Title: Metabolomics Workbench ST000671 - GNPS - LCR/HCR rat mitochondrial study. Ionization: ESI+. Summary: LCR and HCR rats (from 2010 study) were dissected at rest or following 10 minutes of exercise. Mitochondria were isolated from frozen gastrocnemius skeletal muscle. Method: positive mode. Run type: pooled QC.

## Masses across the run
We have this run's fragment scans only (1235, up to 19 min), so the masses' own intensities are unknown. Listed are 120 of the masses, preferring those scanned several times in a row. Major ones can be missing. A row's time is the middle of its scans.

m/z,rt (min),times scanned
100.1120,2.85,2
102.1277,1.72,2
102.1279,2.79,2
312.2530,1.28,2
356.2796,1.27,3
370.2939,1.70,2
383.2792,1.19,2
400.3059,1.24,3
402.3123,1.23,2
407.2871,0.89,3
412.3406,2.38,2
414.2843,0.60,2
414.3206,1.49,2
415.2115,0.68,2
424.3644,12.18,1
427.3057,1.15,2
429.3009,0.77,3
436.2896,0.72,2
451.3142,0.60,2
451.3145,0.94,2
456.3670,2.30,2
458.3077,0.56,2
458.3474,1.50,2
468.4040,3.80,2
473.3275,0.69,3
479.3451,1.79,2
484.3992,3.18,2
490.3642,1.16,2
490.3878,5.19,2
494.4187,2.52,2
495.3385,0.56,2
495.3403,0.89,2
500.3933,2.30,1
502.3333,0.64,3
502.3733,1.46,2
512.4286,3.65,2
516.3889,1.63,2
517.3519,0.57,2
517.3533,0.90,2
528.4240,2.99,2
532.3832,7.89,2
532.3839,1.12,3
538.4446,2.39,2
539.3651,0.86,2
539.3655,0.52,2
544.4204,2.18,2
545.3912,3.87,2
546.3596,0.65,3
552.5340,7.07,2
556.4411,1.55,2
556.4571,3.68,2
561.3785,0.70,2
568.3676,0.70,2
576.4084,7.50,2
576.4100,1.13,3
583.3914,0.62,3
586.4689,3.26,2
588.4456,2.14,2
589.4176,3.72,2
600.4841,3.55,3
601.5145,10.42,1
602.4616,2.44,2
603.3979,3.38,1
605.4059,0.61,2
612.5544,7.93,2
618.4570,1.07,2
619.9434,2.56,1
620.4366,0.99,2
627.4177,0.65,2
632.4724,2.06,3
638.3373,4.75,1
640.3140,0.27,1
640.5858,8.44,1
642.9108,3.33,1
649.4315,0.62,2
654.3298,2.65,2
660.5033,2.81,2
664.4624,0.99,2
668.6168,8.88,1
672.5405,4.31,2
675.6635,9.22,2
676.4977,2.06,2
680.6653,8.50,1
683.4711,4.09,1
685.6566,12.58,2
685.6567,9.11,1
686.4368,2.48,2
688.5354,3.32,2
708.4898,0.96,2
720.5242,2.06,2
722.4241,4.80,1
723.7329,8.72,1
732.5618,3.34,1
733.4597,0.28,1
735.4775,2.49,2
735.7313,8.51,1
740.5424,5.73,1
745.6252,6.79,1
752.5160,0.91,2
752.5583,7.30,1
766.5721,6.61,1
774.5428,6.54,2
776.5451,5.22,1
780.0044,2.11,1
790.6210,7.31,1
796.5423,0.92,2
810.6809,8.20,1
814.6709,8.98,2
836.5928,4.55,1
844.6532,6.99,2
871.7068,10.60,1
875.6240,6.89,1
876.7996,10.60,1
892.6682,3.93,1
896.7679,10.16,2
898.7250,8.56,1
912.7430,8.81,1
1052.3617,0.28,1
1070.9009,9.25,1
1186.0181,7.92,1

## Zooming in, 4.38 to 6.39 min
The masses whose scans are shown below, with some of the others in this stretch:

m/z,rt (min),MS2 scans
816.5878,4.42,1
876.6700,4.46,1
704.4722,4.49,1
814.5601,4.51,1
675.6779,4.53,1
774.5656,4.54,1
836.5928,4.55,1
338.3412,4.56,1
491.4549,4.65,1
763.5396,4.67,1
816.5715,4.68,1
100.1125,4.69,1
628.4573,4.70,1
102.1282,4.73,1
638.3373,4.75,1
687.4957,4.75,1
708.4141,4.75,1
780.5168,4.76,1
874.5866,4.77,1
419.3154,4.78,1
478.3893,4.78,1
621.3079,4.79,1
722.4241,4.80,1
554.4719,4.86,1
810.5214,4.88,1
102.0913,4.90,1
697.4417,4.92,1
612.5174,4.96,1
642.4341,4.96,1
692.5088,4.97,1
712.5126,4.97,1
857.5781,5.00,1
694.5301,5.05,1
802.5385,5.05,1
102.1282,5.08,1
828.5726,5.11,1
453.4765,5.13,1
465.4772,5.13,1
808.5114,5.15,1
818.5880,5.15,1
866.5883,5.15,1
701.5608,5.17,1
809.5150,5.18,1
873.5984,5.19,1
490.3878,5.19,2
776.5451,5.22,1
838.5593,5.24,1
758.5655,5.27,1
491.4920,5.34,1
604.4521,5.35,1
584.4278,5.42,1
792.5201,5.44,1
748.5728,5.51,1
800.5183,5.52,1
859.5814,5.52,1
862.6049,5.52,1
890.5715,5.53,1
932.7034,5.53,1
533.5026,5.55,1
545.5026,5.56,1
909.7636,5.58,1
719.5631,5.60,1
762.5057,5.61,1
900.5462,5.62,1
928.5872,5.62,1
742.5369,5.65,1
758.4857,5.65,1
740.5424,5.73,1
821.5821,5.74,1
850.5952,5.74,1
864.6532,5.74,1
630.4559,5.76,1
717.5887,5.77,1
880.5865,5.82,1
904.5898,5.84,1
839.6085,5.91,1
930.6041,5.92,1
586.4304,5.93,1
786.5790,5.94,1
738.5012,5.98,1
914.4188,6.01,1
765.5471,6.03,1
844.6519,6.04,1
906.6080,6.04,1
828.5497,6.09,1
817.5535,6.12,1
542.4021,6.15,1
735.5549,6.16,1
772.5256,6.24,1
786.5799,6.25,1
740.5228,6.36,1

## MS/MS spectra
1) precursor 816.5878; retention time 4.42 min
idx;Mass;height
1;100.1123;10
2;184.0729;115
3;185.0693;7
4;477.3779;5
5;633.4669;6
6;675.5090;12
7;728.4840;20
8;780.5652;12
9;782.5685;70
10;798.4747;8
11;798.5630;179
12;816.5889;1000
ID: [M+H]+ of PC O-40:8, C48H82NO7P (rule-based lipid annotation).
Fragment ions:
- 100.1123: C6H14N+
- 184.0729: C5H15NO4P+
- 675.5090: C41H72O5P+
- 816.5889: C48H83NO7P+ precursor

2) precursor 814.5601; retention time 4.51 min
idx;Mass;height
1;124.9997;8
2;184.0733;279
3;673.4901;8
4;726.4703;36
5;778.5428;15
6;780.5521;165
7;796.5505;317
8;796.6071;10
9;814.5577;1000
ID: Tentative composition C44H81NO10P+. (p = 0.83).
Fragment ions:
- 184.0733: C5H15NO4P+
- 726.4703: C39H69NO9P+ (loss of C5H12O)
- 778.5428: C44H77NO8P+ (loss of 2 H2O)
- 796.5505: C44H79NO9P+ (loss of H2O)
- 814.5577: C44H81NO10P+ precursor

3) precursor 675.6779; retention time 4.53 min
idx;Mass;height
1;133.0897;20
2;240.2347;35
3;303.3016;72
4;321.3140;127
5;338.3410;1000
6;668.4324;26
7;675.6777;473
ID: The ion is C44H87N2O2+. (p = 0.98). Likely class: Fatty Acyls.
Fragment ions:
- 303.3016: C17H39N2O2+
- 321.3140: C22H41O+
- 338.3410: C22H44NO+
- 675.6777: C44H87N2O2+ precursor

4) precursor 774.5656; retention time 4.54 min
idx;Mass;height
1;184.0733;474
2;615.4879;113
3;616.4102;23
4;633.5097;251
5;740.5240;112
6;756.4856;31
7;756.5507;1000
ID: Probably PC 34:2;O, C42H80NO9P, as [M+H]+. (p = 0.72).
Fragment ions:
- 184.0733: C5H15NO4P+
- 615.4879: C39H68O3P+
- 633.5097: C39H69O6+
- 740.5240: C41H75NO8P+
- 756.5507: C42H79NO8P+ (loss of H2O)

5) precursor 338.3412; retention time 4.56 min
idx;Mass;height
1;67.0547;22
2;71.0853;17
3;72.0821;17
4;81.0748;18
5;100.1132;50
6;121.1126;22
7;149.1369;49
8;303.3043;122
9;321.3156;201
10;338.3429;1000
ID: The ion is C22H44NO+. (p = 0.99).
Fragment ions:
- 67.0547: C5H7+
- 71.0853: C5H11+
- 303.3043: C22H39+ (loss of H2O + NH3)
- 321.3156: C22H41O+ (loss of NH3)
- 338.3429: C22H44NO+ precursor

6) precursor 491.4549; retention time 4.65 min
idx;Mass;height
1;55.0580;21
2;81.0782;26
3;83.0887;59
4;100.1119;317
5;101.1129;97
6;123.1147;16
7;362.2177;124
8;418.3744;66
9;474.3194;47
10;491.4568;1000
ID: Tentative composition C31H59N2O2+. This scan alone may not settle the call.

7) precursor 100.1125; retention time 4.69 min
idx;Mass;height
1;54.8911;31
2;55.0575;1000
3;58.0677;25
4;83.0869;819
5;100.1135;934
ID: The ion is C6H14N+.

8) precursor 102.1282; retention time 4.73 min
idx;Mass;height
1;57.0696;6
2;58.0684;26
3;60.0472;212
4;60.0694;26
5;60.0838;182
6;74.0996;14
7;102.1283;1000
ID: Tentative composition C6H16N+.

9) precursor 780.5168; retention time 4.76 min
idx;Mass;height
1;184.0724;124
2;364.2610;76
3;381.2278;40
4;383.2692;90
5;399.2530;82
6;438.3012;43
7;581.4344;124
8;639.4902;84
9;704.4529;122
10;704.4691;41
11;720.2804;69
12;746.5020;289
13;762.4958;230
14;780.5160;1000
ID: Tentative composition C43H75NO9P+.

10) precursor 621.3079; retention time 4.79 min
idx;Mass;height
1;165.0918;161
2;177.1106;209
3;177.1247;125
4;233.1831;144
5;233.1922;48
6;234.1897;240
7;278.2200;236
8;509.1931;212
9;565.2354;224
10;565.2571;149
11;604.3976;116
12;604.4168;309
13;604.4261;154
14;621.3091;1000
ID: Tentative composition C33H51O7P2+. This scan alone may not settle the call.

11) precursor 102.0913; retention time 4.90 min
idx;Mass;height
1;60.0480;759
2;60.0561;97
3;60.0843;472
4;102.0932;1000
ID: Tentative composition C5H12NO+.

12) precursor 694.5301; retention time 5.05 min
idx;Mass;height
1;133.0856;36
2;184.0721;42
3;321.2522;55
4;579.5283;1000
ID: Likely inorganic or metal-containing ion. (p = 0.65)

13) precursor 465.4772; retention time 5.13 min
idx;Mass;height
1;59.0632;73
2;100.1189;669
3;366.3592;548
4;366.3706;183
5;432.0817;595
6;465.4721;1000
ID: Tentative composition C30H61N2O+. This scan alone may not settle the call.

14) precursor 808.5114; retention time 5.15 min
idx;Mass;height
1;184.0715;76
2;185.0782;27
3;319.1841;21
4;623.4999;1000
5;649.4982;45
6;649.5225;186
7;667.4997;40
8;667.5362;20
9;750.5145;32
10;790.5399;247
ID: phosphatidylserine; PS 38:6; C44H74NO10P; [M+H]+.
Fragment ions:
- 649.4982: C39H70O5P+

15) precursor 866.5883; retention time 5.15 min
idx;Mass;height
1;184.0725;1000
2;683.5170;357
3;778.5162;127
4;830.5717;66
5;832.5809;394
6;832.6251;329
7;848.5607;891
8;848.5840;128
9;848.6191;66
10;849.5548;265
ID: C48H85NO10P+; most likely C48H84NO10P as [M+H]+. No structure assigned. (p = 0.72). Likely class: Glycerophospholipids.
Fragment ions:
- 184.0725: C5H15NO4P+
- 683.5170: C43H72O4P+
- 778.5162: C47H73NO6P+
- 830.5717: C48H81NO8P+ (loss of 2 H2O)
- 848.5607: C48H81O10P+•
- 848.5840: C48H83NO9P+ (loss of H2O)

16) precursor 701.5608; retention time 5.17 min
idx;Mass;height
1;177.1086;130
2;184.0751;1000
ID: A weak lead: SM 34:2;O2, C39H77N2O6P, [M+H]+. This ion alone may not settle the call. (p = 0.62).
Fragment ions:
- 184.0751: C12H10NO+

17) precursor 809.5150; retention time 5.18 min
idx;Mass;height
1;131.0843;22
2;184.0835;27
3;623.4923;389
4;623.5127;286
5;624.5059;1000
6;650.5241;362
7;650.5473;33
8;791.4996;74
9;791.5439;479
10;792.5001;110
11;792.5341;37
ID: The ion is C44H75NO10P+. What was isolated is the M+1 isotope of that ion.

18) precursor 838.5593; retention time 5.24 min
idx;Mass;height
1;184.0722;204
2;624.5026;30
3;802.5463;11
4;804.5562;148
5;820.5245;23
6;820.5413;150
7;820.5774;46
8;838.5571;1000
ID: Tentative composition C46H81NO10P+.

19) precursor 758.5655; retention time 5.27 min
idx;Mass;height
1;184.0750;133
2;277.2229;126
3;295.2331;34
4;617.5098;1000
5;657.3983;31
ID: Tentative composition C42H81NO8P+. This scan alone may not settle the call.

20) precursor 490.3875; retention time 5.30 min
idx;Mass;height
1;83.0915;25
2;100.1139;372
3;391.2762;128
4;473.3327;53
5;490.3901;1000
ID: Tentative composition C30H52NO4+. This scan alone may not settle the call.

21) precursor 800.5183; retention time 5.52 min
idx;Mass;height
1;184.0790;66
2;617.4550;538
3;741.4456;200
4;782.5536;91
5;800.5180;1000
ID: A weak lead: PC 36:6, C44H76NO8P, [M+Na]+. This scan alone may not settle the call. (p = 0.56).
Fragment ions:
- 741.4456: C41H67NaO8P+ (loss of C3H9N)
- 800.5180: C44H76NNaO8P+ precursor

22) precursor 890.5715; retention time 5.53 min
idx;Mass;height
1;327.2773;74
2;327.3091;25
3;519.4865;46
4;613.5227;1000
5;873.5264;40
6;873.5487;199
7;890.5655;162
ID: The ion is C46H85NO13P+. (p = 0.99). Likely class: Glycerophospholipids.
Fragment ions:
- 873.5487: C46H82O13P+ (loss of NH3)
- 890.5655: C46H85NO13P+ precursor

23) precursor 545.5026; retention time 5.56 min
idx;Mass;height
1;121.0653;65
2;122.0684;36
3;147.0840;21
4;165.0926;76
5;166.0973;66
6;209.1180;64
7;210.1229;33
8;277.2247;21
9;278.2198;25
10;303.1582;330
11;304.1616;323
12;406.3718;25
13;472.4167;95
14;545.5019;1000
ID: Fragments with one fitting formula: 166.0973 C8H12N3O+, 121.0653 C8H9O+.

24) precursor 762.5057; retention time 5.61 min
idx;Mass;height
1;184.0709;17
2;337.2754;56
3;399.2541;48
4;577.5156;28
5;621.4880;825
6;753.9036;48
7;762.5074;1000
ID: phosphatidylethanolamine; PE 38:7; C43H72NO8P; [M+H]+.
Fragment ions:
- 337.2754: C21H37O3+
- 399.2541: C25H35O4+
- 621.4880: C41H65O4+
- 762.5074: C43H73NO8P+ precursor

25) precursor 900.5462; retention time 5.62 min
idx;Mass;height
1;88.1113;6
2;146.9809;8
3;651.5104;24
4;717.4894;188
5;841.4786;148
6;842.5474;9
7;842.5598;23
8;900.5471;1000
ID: Probably PC 44:12, C52H80NO8P, as [M+Na]+. (p = 0.75).
Fragment ions:
- 841.4786: C49H71NaO8P+ (loss of C3H9N)
- 900.5471: C52H80NNaO8P+ precursor

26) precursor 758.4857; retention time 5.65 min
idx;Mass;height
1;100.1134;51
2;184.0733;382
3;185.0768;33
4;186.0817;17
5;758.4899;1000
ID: Tentative composition C40H75KNNaO6P+. This ion alone may not settle the call. (p = 0.77)

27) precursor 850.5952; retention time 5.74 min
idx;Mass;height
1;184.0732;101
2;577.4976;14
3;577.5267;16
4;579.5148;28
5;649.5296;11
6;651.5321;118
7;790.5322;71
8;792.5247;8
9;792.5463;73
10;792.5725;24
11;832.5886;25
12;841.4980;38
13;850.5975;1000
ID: C48H85NO9P+; most likely C48H84NO9P as [M+H]+. No structure assigned. (p = 0.73).
Fragment ions:
- 184.0732: C5H15NO4P+
- 649.5296: C40H74O4P+
- 832.5886: C48H83NO8P+ (loss of H2O)
- 850.5975: C48H85NO9P+ precursor

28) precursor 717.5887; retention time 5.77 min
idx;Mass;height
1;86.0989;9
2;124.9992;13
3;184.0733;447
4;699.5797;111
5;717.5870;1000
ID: Fragments are those of a sphingomyelin. Mass fits SM 35:1;O2, C40H81N2O6P, as [M+H]+. Only the total of carbons and double bonds is known.
Fragment ions:
- 184.0733: C5H15NO4P+
- 699.5797: C40H80N2O5P+ (loss of H2O)
- 717.5870: C40H82N2O6P+ precursor

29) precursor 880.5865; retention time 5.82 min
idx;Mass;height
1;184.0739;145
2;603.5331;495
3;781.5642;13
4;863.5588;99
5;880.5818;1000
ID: Formula only (level 4): ion C45H87NO13P+; adduct uncertain.
Fragment ions:
- 184.0739: C5H15NO4P+
- 603.5331: C39H71O4+
- 880.5818: C45H87NO13P+ precursor

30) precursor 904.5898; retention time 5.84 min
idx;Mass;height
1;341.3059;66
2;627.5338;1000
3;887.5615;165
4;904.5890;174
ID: C47H87NO13P+; most likely C47H83O13P as [M+NH4]+. No structure assigned. (p = 0.99). Likely class: Glycerophospholipids.
Fragment ions:
- 341.3059: C21H41O3+
- 627.5338: C41H71O4+
- 887.5615: C47H84O13P+ (loss of NH3)
- 904.5890: C47H87NO13P+ precursor

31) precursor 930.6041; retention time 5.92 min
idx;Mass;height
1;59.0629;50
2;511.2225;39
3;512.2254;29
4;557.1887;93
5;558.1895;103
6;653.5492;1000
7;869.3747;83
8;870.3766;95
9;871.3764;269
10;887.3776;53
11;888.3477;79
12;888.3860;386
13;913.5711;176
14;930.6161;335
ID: [M+NH4]+ of PI 40:5, C49H85O13P (rule-based lipid annotation).

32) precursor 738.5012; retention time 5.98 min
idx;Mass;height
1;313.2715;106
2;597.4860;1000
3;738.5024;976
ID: C39H74NNaO8P+; most likely C39H74NO8P as [M+Na]+. No structure assigned. (p = 0.82) Likely class: Glycerophospholipids.

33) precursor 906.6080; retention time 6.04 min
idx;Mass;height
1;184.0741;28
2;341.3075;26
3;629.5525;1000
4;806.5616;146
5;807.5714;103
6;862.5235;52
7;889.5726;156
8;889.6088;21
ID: phosphatidylinositol; PI 38:3; C47H85O13P; [M+NH4]+. Sum composition; the individual chains are not resolved.
Fragment ions:
- 629.5525: C41H73O4+

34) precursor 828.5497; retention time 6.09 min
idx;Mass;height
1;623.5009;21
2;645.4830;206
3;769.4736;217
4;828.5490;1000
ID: The ion is C46H80NNaO8P+.

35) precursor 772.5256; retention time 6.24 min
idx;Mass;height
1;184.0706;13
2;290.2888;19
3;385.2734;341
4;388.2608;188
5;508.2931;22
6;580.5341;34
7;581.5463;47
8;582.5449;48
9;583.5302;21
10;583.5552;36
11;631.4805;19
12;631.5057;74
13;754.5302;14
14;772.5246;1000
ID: C45H75NO7P+; most likely C45H74NO7P as [M+H]+. No structure assigned. (p = 0.95). Likely class: Glycerophospholipids.
Fragment ions:
- 388.2608: C20H39NO4P+
- 772.5246: C45H75NO7P+ precursor

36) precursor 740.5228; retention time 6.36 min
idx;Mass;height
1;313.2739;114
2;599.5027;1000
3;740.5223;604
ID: The ion is C41H75NO8P+. (p = 1.00). Likely class: Glycerophospholipids.
Fragment ions:
- 313.2739: C19H37O3+
- 599.5027: C39H67O4+
- 740.5223: C41H75NO8P+ precursor

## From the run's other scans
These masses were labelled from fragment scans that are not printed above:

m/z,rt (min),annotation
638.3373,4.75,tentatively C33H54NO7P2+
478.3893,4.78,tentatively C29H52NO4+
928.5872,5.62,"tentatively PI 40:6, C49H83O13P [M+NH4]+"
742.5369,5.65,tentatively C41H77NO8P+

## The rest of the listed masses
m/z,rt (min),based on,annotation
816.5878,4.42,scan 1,"PC O-40:8, C48H82NO7P [M+H]+"
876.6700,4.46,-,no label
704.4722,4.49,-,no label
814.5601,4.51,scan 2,tentatively C44H81NO10P+
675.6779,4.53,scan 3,C44H87N2O2+
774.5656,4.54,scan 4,"likely PC 34:2;O, C42H80NO9P [M+H]+"
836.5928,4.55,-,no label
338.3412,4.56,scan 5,C22H44NO+
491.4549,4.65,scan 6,tentatively C31H59N2O2+
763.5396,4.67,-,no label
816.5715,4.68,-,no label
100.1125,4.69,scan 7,probably C6H14N+
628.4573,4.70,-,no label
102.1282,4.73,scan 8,tentatively C6H16N+
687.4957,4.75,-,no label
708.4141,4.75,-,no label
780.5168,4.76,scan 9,tentatively C43H75NO9P+
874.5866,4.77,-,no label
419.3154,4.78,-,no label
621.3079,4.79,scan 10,tentatively C33H51O7P2+
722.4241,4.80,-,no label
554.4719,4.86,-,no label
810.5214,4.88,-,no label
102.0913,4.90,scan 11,tentatively C5H12NO+
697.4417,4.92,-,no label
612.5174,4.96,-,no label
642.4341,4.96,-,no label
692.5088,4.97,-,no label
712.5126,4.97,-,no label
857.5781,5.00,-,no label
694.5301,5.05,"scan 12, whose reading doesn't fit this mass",no label
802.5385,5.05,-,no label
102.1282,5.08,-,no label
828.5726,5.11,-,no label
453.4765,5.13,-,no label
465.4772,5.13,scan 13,tentatively C30H61N2O+
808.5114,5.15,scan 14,"PS 38:6, C44H74NO10P [M+H]+"
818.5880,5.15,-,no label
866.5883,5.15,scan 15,probably C48H84NO10P [M+H]+
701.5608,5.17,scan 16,"tentatively SM 34:2;O2, C39H77N2O6P [M+H]+"
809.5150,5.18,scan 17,perhaps an isotope peak of C44H75NO10P+
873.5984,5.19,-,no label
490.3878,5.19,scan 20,tentatively C30H52NO4+
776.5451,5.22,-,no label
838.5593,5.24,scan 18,tentatively C46H81NO10P+
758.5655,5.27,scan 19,tentatively C42H81NO8P+
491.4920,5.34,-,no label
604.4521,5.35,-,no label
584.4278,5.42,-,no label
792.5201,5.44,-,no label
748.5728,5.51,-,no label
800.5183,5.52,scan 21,"tentatively PC 36:6, C44H76NO8P [M+Na]+"
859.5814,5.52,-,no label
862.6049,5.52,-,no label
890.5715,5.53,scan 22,C46H85NO13P+
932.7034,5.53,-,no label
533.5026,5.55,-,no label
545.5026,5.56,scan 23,no label
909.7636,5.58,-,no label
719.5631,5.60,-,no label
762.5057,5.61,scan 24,"PE 38:7, C43H72NO8P [M+H]+"
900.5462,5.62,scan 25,"likely PC 44:12, C52H80NO8P [M+Na]+"
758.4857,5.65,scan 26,tentatively C40H75KNNaO6P+
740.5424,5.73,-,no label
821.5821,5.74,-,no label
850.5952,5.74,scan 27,probably C48H84NO9P [M+H]+
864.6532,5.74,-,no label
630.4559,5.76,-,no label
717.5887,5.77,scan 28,"SM 35:1;O2, C40H81N2O6P [M+H]+"
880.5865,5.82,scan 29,C45H87NO13P+
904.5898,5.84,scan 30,probably C47H83O13P [M+NH4]+
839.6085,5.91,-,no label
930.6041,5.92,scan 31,"PI 40:5, C49H85O13P [M+NH4]+"
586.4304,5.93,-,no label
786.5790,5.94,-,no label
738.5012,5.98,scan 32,probably C39H74NO8P [M+Na]+
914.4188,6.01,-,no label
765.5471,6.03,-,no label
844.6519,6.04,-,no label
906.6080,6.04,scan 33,"PI 38:3, C47H85O13P [M+NH4]+"
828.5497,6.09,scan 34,probably C46H80NNaO8P+
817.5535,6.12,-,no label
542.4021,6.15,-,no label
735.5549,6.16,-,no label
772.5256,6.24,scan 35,probably C45H74NO7P [M+H]+
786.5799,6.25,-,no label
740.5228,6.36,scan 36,C41H75NO8P+